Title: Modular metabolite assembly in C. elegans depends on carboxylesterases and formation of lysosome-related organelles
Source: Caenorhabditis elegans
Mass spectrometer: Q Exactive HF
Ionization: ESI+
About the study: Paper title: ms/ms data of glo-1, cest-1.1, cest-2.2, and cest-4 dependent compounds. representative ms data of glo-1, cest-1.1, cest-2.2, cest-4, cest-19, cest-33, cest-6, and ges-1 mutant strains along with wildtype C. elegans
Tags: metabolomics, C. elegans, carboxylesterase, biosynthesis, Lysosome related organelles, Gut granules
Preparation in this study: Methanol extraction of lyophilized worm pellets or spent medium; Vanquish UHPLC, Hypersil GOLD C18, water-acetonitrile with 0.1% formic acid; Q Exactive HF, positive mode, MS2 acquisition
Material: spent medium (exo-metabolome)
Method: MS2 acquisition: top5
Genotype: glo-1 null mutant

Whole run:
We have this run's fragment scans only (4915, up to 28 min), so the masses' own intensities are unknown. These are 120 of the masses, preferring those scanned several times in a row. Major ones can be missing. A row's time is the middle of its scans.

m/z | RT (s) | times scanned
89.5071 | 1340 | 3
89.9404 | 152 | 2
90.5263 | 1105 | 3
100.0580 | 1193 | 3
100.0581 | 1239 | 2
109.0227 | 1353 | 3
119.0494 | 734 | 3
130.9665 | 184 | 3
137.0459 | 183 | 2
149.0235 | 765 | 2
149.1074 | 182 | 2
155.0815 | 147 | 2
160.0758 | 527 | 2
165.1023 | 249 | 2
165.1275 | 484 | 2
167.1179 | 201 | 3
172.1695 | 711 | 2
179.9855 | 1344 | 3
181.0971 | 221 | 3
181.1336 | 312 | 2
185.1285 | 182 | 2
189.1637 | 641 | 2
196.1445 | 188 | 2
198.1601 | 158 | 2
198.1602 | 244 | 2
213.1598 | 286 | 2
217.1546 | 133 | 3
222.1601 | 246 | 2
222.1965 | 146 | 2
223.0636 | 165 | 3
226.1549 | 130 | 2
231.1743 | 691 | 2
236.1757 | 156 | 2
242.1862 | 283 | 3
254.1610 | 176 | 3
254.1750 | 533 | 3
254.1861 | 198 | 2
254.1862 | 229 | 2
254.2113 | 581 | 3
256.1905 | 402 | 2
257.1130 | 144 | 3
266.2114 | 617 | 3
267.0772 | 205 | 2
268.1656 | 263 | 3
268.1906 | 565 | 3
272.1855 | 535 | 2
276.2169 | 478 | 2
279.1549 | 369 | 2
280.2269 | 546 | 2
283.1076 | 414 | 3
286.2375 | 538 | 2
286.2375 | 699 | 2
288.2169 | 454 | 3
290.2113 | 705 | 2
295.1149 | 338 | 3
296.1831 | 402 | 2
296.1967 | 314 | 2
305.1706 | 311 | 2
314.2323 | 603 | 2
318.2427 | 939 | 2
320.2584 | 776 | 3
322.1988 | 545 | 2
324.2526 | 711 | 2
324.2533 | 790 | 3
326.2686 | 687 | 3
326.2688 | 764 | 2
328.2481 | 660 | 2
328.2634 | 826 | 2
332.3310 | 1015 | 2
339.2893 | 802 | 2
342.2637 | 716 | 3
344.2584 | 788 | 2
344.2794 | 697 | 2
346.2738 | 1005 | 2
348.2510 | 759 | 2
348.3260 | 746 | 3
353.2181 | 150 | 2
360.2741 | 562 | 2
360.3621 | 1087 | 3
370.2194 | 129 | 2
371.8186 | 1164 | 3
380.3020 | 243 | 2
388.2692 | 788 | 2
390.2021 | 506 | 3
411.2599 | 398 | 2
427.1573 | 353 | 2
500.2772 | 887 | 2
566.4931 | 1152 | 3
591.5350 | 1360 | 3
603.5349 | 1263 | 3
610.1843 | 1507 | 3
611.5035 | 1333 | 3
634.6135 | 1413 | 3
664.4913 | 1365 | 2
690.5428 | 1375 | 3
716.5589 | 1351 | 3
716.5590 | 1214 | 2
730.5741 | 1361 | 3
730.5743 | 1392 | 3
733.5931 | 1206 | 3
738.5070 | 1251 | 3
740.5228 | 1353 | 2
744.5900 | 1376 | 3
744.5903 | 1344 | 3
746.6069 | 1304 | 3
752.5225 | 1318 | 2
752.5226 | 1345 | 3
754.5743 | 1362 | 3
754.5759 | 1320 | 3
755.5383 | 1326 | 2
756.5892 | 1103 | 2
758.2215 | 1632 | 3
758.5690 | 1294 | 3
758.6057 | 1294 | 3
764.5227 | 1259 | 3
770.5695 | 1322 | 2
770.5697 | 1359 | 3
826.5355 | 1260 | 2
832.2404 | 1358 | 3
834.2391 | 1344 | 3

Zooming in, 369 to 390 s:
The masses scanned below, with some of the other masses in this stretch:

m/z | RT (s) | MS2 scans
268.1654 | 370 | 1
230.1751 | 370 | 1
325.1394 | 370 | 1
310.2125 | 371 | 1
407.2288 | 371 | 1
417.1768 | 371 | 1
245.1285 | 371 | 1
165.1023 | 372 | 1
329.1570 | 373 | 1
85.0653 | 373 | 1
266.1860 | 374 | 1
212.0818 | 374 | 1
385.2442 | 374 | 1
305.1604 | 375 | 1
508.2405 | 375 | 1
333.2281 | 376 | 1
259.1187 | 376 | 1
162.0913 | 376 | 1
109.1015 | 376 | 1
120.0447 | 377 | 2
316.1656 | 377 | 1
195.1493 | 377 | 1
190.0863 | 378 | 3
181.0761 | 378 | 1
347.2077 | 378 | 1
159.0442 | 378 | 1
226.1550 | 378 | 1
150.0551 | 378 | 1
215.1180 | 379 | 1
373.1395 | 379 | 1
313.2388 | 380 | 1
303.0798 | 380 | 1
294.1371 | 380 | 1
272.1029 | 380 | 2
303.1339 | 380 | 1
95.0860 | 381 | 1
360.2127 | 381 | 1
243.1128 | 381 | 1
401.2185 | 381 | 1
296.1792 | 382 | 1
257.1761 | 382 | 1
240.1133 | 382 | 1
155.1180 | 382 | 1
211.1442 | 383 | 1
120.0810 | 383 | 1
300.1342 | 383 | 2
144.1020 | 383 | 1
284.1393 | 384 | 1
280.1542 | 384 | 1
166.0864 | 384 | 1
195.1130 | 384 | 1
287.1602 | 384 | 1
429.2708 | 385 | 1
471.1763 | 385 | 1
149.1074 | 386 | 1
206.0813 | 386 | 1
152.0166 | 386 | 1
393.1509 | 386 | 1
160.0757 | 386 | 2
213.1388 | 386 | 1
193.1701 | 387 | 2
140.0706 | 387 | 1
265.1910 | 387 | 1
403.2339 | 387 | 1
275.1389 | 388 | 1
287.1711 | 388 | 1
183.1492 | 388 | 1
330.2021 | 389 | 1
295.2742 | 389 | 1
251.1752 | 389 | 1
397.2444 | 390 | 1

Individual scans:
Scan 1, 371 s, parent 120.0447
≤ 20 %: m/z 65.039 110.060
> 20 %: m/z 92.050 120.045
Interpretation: [M+H-H2O]+ of C7H7NO2; probably 2-Aminobenzoic acid, Nc1ccccc1C(=O)O or a near isomer. Confidence 0.74.
Possible structures for C7H7NO2 [M+H-H2O]+ (probability):
  47% 2-Aminobenzoic acid, Nc1ccccc1C(=O)O
  53% not listed
Peaks:
  m/z 120.045 C7H6NO+ precursor
  m/z 92.050 C6H6N+
  m/z 65.039 C5H5+

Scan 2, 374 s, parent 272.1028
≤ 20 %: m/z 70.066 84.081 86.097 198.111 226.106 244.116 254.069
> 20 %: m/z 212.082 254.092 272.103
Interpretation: Likely formula C14H13N3O3 ([M+H]+, ion C14H14N3O3+).

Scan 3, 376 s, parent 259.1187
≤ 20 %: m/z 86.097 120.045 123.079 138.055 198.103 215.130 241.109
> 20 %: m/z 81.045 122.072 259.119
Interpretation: Likely formula C13H14N4O2 ([M+H]+, ion C13H15N4O2+). Confidence 0.76.
Possible structures for C13H14N4O2 [M+H]+ (probability):
  15% Cc1ncc(CNc2ccc(C(=O)O)cc2)c(N)n1 (in silico)
  85% not listed
Peaks:
  m/z 259.119 C13H15N4O2+ precursor
  m/z 241.109 C13H13N4O+
  m/z 122.072 C6H8N3+
  m/z 81.045 C4H5N2+

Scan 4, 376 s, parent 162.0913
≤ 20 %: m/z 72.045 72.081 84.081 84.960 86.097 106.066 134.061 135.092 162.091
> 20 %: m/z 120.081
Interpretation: The ion is C10H12NO+. Confidence 1.00.
Peaks:
  m/z 162.091 C10H12NO+ precursor
  m/z 134.061 C8H8NO+
  m/z 120.081 C8H10N+

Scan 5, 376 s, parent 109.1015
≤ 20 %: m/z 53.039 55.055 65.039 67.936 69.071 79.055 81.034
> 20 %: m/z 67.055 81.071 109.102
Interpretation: The ion is C8H13+. Confidence 1.00.
Peaks:
  m/z 109.102 C8H13+ precursor
  m/z 81.071 C6H9+
  m/z 79.055 C6H7+
  m/z 69.071 C5H9+
  m/z 67.055 C5H7+
  m/z 55.055 C4H7+
  m/z 53.039 C4H5+

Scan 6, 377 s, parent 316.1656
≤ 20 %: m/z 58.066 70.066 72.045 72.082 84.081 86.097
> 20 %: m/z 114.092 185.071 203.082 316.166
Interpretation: Likely formula C17H21N3O3 ([M+H]+, ion C17H22N3O3+). Confidence 0.72.
Peaks:
  m/z 316.166 C17H22N3O3+ precursor
  m/z 203.082 C11H11N2O2+
  m/z 185.071 C11H9N2O+
  m/z 114.092 C6H12NO+
  m/z 86.097 C5H12N+
  m/z 84.081 C5H10N+
  m/z 72.082 C4H10N+
  m/z 72.045 C3H6NO+
  m/z 70.066 C4H8N+
  m/z 58.066 C3H8N+

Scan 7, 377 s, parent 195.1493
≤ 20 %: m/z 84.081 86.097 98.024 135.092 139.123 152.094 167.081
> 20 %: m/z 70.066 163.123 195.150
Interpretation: Best ion formula, uncertain: C11H19N2O+. Confidence 0.89.
Peaks:
  m/z 195.150 C11H19N2O+ precursor
  m/z 163.123 C10H15N2+
  m/z 152.094 C8H12N2O+•
  m/z 139.123 C8H15N2+
  m/z 135.092 C8H11N2+
  m/z 86.097 C5H12N+
  m/z 84.081 C5H10N+
  m/z 70.066 C4H8N+

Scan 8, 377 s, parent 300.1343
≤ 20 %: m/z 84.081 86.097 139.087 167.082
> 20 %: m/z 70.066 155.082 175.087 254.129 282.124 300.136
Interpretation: Likely formula C16H17N3O3 ([M+H]+, ion C16H18N3O3+). Confidence 0.95. Likely class: Indoles and derivatives.
Possible structures for C16H17N3O3 [M+H]+ (probability):
  52% O=C1C2CC3(O)c4ccccc4NC3N2C(=O)C2CCCN12
  48% not listed
Peaks:
  m/z 300.136 C16H18N3O3+ precursor
  m/z 282.124 C16H16N3O2+
  m/z 254.129 C15H16N3O+
  m/z 175.087 C10H11N2O+
  m/z 167.082 C8H11N2O2+
  m/z 155.082 C7H11N2O2+
  m/z 139.087 C7H11N2O+
  m/z 86.097 C5H12N+
  m/z 84.081 C5H10N+
  m/z 70.066 C4H8N+

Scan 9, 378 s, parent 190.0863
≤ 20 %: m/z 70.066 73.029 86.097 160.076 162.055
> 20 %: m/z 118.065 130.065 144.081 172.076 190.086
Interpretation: Likely formula C11H11NO2 ([M+H]+, ion C11H12NO2+). Confidence 0.89. Likely class: Indoles and derivatives.
Possible structures for C11H11NO2 [M+H]+ (probability):
  16% 2-hydroxy-3-(1H-indol-3-yl)propanal, O=CC(O)Cc1c[nH]c2ccccc12
  5% 2-hydroxy-3-(1H-indol-2-yl)propanal, O=CC(O)Cc1cc2ccccc2[nH]1
  79% not listed
Peaks:
  m/z 190.086 C11H12NO2+ precursor
  m/z 172.076 C11H10NO+
  m/z 162.055 C9H8NO2+
  m/z 160.076 C10H10NO+
  m/z 144.081 C10H10N+
  m/z 130.065 C9H8N+
  m/z 118.065 C8H8N+
  m/z 73.029 C3H5O2+
  m/z 70.066 C4H8N+

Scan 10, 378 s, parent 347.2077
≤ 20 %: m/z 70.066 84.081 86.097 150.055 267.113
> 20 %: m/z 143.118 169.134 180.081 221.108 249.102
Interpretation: Low-mass fragments fit 150.055 C8H8NO2+, 143.118 C7H15N2O+, 86.097 C5H12N+, 84.081 C5H10N+, 70.066 C4H8N+. No confident formula. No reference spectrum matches.

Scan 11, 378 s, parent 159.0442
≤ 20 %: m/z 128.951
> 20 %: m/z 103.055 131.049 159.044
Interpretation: The ion is C10H7O2+. Confidence 1.00.
Peaks:
  m/z 159.044 C10H7O2+ precursor
  m/z 131.049 C9H7O+
  m/z 103.055 C8H7+

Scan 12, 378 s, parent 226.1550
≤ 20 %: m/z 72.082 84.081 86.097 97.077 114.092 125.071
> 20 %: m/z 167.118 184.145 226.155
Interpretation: Likely formula C11H19N3O2 ([M+H]+, ion C11H20N3O2+). Confidence 0.83.
Peaks:
  m/z 226.155 C11H20N3O2+ precursor
  m/z 184.145 C9H18N3O+
  m/z 167.118 C9H15N2O+
  m/z 125.071 C6H9N2O+

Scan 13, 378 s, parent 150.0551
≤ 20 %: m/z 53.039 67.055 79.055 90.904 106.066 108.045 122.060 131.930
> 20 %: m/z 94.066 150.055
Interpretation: The ion is C8H8NO2+. Confidence 1.00. Likely class: Pyridines and derivatives.
Peaks:
  m/z 150.055 C8H8NO2+ precursor
  m/z 122.060 C7H8NO+
  m/z 106.066 C7H8N+
  m/z 94.066 C6H8N+
  m/z 67.055 C5H7+
  m/z 53.039 C4H5+

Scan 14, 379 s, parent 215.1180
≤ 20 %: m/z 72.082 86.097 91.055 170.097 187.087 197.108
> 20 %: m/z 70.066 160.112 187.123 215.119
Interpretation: The ion is C13H15N2O+. Confidence 0.97.
Peaks:
  m/z 215.119 C13H15N2O+ precursor
  m/z 197.108 C13H13N2+
  m/z 187.123 C12H15N2+
  m/z 187.087 C11H11N2O+
  m/z 170.097 C12H12N+
  m/z 160.112 C11H14N+
  m/z 91.055 C7H7+
  m/z 72.082 C4H10N+
  m/z 70.066 C4H8N+

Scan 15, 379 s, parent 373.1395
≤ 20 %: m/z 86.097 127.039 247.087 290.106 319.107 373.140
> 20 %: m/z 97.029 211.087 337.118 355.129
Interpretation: Likely formula C19H20N2O6 ([M+H]+, ion C19H21N2O6+).

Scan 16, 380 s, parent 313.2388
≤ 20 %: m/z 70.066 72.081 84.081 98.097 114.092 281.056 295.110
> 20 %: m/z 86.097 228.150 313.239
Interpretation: Likely formula C19H28N4 ([M+H]+, ion C19H29N4+). Confidence 0.87.
Peaks:
  m/z 313.239 C19H29N4+ precursor
  m/z 228.150 C14H18N3+
  m/z 86.097 C5H12N+
  m/z 84.081 C5H10N+
  m/z 72.081 C4H10N+
  m/z 70.066 C4H8N+

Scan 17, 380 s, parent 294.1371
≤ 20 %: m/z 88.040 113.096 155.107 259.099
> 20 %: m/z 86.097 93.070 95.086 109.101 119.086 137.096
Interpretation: Likely formula C12H23NO5S ([M+H]+, ion C12H24NO5S+). Confidence 0.92. Likely class: Carboxylic acids and derivatives.
Possible structures for C12H23NO5S [M+H]+ (probability):
  8% CCCCCC(O)C(CC(=O)O)SCC(N)C(=O)O (in silico)
  3% CCCCC(O)CC(CC(=O)O)SCC(N)C(=O)O (in silico)
  89% not listed
Peaks:
  m/z 155.107 C9H15O2+
  m/z 137.096 C9H13O+
  m/z 119.086 C9H11+
  m/z 113.096 C7H13O+
  m/z 109.101 C8H13+
  m/z 95.086 C7H11+
  m/z 93.070 C7H9+
  m/z 88.040 C3H6NO2+
  m/z 86.097 C5H12N+

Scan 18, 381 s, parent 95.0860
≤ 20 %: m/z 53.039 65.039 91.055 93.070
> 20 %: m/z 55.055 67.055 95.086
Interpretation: Precursor loses C2H4 to 67.055. Low-mass fragments fit 93.070 C7H9+, 67.055 C5H7+. No confident formula. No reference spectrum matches.

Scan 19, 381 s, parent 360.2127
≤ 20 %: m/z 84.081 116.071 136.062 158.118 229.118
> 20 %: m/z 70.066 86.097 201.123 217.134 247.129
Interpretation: Likely formula C16H29N3O6 ([M+H]+, ion C16H30N3O6+). Confidence 0.94.
Possible structures for C16H29N3O6 [M+H]+ (probability):
  11% Ile-Asp-Ile, CCC(C)C(N)C(=O)NC(CC(=O)O)C(=O)NC(C(=O)O)C(C)CC
  8% Leu-Asp-Leu, CC(C)CC(N)C(=O)NC(CC(=O)O)C(=O)NC(CC(C)C)C(=O)O
  7% Leu-Asp-Ile, CCC(C)C(NC(=O)C(CC(=O)O)NC(=O)C(N)CC(C)C)C(=O)O
  6% Ile-Asp-Leu, CCC(C)C(N)C(=O)NC(CC(=O)O)C(=O)NC(CC(C)C)C(=O)O
  68% not listed
Peaks:
  m/z 247.129 C10H19N2O5+
  m/z 229.118 C10H17N2O4+
  m/z 217.134 C13H17N2O+
  m/z 201.123 C9H17N2O3+
  m/z 158.118 C8H16NO2+
  m/z 136.062 C4H10NO4+
  m/z 116.071 C5H10NO2+
  m/z 86.097 C5H12N+
  m/z 84.081 C5H10N+
  m/z 70.066 C4H8N+

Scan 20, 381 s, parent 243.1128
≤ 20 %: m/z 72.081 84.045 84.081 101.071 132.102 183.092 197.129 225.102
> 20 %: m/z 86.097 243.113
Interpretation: The ion is C14H15N2O2+.

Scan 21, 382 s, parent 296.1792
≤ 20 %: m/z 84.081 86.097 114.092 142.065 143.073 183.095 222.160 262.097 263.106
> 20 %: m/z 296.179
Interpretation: Low-mass fragments fit 114.092 C6H12NO+, 86.097 C5H12N+, 84.081 C5H10N+. Commonly read as 86.097 (leucine or isoleucine immonium), 84.081 (lysine or pipecolate immonium), though other structures fit. No confident formula. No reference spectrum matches.

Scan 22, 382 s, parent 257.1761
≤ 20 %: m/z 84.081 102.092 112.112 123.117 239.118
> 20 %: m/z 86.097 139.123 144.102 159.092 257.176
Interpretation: Low-mass fragments fit 159.092 C10H11N2+, 139.123 C8H15N2+, 123.117 C9H15+, 86.097 C5H12N+, 84.081 C5H10N+. Commonly read as 159.092 (tryptophan immonium), 86.097 (leucine or isoleucine immonium), 84.081 (lysine or pipecolate immonium), though other structures fit. No confident formula. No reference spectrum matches.

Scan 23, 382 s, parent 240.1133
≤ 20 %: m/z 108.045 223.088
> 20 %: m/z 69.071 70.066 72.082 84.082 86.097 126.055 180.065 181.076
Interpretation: Best ion formula, uncertain: C14H14N3O+. This spectrum alone may not be enough to confirm it.

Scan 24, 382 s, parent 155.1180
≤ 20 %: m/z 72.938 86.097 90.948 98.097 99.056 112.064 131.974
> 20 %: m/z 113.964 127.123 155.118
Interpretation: Likely formula C8H14N2O ([M+H]+, ion C8H15N2O+). Confidence 0.73.
Peaks:
  m/z 155.118 C8H15N2O+ precursor
  m/z 127.123 C7H15N2+
  m/z 99.056 C4H7N2O+
  m/z 98.097 C6H12N+
  m/z 86.097 C5H12N+

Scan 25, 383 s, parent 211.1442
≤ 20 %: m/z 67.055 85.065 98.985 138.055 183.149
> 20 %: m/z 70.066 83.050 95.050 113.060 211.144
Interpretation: The ion is C11H19N2O2+. Confidence 1.00.
Peaks:
  m/z 211.144 C11H19N2O2+ precursor
  m/z 183.149 C10H19N2O+
  m/z 138.055 C7H8NO2+
  m/z 113.060 C6H9O2+
  m/z 95.050 C6H7O+
  m/z 85.065 C5H9O+
  m/z 83.050 C5H7O+
  m/z 70.066 C4H8N+
  m/z 67.055 C5H7+

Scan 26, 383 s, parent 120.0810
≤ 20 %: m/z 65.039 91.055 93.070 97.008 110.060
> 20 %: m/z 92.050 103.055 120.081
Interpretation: The ion is C8H10N+. May be an in-source fragment. Confidence 1.00.
Peaks:
  m/z 120.081 C8H10N+ precursor
  m/z 103.055 C8H7+
  m/z 93.070 C7H9+
  m/z 92.050 C6H6N+
  m/z 65.039 C5H5+

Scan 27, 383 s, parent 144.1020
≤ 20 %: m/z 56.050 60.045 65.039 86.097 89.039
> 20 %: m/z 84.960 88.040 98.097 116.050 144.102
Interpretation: The ion is C7H14NO2+. Confidence 0.97. Likely class: Carboxylic acids and derivatives.
Peaks:
  m/z 144.102 C7H14NO2+ precursor
  m/z 98.097 C6H12N+
  m/z 88.040 C3H6NO2+
  m/z 86.097 C5H12N+
  m/z 65.039 C5H5+
  m/z 60.045 C2H6NO+
  m/z 56.050 C3H6N+

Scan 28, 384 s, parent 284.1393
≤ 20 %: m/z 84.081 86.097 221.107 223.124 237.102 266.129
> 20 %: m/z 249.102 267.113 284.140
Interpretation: Likely formula C16H17N3O2 ([M+H]+, ion C16H18N3O2+). Confidence 0.94.
Peaks:
  m/z 284.140 C16H18N3O2+ precursor
  m/z 267.113 C16H15N2O2+
  m/z 266.129 C16H16N3O+
  m/z 249.102 C16H13N2O+
  m/z 237.102 C15H13N2O+
  m/z 223.124 C15H15N2+

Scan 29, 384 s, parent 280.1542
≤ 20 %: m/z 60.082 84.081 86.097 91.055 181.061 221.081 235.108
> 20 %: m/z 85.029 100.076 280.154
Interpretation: The ion is C15H22NO4+. Confidence 1.00. Likely class: Fatty Acyls.
Peaks:
  m/z 280.154 C15H22NO4+ precursor
  m/z 221.081 C12H13O4+
  m/z 100.076 C5H10NO+
  m/z 91.055 C7H7+
  m/z 86.097 C5H12N+
  m/z 85.029 C4H5O2+
  m/z 84.081 C5H10N+
  m/z 60.082 C3H10N+

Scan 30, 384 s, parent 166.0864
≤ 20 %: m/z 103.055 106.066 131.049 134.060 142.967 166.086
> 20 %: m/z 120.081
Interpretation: The ion is C9H12NO2+. Confidence 1.00. Likely class: Carboxylic acids and derivatives.
Peaks:
  m/z 166.086 C9H12NO2+ precursor
  m/z 134.060 C8H8NO+
  m/z 131.049 C9H7O+
  m/z 120.081 C8H10N+

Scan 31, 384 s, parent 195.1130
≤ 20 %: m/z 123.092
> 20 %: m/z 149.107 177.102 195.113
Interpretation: The ion is C10H15N2O2+. Confidence 0.99.
Possible structures for C10H14N2O2 [M+H]+ (probability):
  11% 3-ethyl-4-(1H-imidazol-5-ylmethyl)oxolan-2-one, CCC1C(=O)OCC1Cc1cnc[nH]1
  7% Laccarin, CC(O)=C1C(O)=NC2C1=NCCC2C
  4% 3-(4,5,6,7-tetrahydro-1H-benzimidazol-2-yl)propanoic acid, O=C(O)CCc1nc2c([nH]1)CCCC2
  78% not listed
Peaks:
  m/z 195.113 C10H15N2O2+ precursor
  m/z 177.102 C10H13N2O+
  m/z 149.107 C9H13N2+
  m/z 123.092 C7H11N2+

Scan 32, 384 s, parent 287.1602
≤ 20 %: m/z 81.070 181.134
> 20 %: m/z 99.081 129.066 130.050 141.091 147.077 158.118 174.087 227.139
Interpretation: Likely formula C13H22N2O5 ([M+H]+, ion C13H23N2O5+). Confidence 0.82. Likely class: Carboxylic acids and derivatives.
Peaks:
  m/z 227.139 C11H19N2O3+
  m/z 181.134 C10H17N2O+
  m/z 158.118 C8H16NO2+
  m/z 147.077 C5H11N2O3+
  m/z 141.091 C8H13O2+
  m/z 130.050 C5H8NO3+
  m/z 129.066 C5H9N2O2+
  m/z 99.081 C6H11O+
  m/z 81.070 C6H9+

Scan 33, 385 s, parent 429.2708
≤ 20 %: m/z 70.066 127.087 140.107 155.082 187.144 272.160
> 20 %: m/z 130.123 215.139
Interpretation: Best ion formula, uncertain: C20H37N4O6+. Confidence 0.51.
Peaks:
  m/z 215.139 C10H19N2O3+
  m/z 155.082 C7H11N2O2+
  m/z 130.123 C7H16NO+
  m/z 127.087 C6H11N2O+
  m/z 70.066 C4H8N+

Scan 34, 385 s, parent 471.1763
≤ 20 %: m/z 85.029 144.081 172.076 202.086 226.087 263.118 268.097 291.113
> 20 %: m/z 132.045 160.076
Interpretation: Low-mass fragments fit 172.076 C11H10NO+, 160.076 C10H10NO+, 132.045 C8H6NO+. No confident formula. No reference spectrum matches.

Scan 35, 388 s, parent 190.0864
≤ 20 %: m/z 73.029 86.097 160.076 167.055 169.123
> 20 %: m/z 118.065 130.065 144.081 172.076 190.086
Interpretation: Likely formula C11H11NO2 ([M+H]+, ion C11H12NO2+). Confidence 0.90. Likely class: Indoles and derivatives.
Possible structures for C11H11NO2 [M+H]+ (probability):
  16% 2-hydroxy-3-(1H-indol-3-yl)propanal, O=CC(O)Cc1c[nH]c2ccccc12
  5% 2-hydroxy-3-(1H-indol-2-yl)propanal, O=CC(O)Cc1cc2ccccc2[nH]1
  79% not listed
Peaks:
  m/z 190.086 C11H12NO2+ precursor
  m/z 172.076 C11H10NO+
  m/z 160.076 C10H10NO+
  m/z 144.081 C10H10N+
  m/z 130.065 C9H8N+
  m/z 118.065 C8H8N+
  m/z 73.029 C3H5O2+

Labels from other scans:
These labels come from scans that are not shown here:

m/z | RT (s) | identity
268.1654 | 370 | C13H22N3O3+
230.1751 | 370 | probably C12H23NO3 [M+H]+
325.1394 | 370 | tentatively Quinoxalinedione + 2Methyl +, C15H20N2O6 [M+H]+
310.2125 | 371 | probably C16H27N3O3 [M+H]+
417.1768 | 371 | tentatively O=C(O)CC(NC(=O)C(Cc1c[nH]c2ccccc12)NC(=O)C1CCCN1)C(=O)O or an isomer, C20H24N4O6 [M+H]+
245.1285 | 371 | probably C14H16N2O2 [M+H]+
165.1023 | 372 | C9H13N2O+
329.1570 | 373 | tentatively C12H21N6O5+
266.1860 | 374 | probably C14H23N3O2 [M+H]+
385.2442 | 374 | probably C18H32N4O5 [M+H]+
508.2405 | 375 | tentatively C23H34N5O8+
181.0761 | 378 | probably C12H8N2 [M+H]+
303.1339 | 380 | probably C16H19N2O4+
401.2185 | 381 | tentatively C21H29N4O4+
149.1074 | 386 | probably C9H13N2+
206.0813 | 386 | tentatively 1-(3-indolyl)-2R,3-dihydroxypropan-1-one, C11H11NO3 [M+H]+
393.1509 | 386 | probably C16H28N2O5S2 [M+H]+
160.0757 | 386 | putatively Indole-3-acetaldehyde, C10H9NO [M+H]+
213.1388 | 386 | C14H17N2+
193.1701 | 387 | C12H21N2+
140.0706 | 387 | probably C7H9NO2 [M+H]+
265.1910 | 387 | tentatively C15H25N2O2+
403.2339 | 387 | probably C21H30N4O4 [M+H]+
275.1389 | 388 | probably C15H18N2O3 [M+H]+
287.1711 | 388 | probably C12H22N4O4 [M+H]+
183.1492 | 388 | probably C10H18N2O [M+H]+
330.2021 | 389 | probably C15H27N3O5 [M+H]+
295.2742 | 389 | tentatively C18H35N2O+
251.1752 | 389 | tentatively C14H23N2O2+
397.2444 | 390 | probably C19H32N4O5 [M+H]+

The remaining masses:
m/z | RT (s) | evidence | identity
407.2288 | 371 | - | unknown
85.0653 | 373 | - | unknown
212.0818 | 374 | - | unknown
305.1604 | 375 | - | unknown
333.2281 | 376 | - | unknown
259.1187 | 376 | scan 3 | probably C13H14N4O2 [M+H]+
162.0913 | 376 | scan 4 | C10H12NO+
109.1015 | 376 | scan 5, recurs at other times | C8H13+ (perhaps background, or a peak's tail)
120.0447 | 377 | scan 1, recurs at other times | likely 2-Aminobenzoic acid or an isomer, C7H7NO2 [M+H-H2O]+ (perhaps background, or a peak's tail)
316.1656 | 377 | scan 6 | probably C17H21N3O3 [M+H]+
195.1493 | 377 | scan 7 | tentatively C11H19N2O+
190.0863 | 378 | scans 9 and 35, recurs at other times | probably C11H11NO2 [M+H]+ (perhaps background, or a peak's tail)
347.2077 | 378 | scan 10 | unknown
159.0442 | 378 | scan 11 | C10H7O2+
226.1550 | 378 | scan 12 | probably C11H19N3O2 [M+H]+
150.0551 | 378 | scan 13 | C8H8NO2+
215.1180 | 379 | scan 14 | C13H15N2O+
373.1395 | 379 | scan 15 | probably C19H20N2O6 [M+H]+
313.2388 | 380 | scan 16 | probably C19H28N4 [M+H]+
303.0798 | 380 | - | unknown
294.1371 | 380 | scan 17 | probably C12H23NO5S [M+H]+
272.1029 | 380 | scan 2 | probably C14H13N3O3 [M+H]+
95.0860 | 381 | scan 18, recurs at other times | unknown (perhaps background, or a peak's tail)
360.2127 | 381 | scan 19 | probably C16H29N3O6 [M+H]+
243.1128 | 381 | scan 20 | probably C14H15N2O2+
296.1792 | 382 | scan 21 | unknown
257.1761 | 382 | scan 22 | unknown
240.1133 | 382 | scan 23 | tentatively C14H14N3O+
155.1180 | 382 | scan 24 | probably C8H14N2O [M+H]+
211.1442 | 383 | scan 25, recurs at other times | C11H19N2O2+ (perhaps background, or a peak's tail)
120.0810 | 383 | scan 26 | C8H10N+
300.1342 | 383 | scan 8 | probably C16H17N3O3 [M+H]+
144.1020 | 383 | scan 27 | C7H14NO2+
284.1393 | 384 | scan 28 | probably C16H17N3O2 [M+H]+
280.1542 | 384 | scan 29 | C15H22NO4+
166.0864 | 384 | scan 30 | C9H12NO2+
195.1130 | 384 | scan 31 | C10H15N2O2+
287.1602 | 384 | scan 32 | probably C13H22N2O5 [M+H]+
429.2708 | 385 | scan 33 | tentatively C20H37N4O6+
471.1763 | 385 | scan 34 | unknown
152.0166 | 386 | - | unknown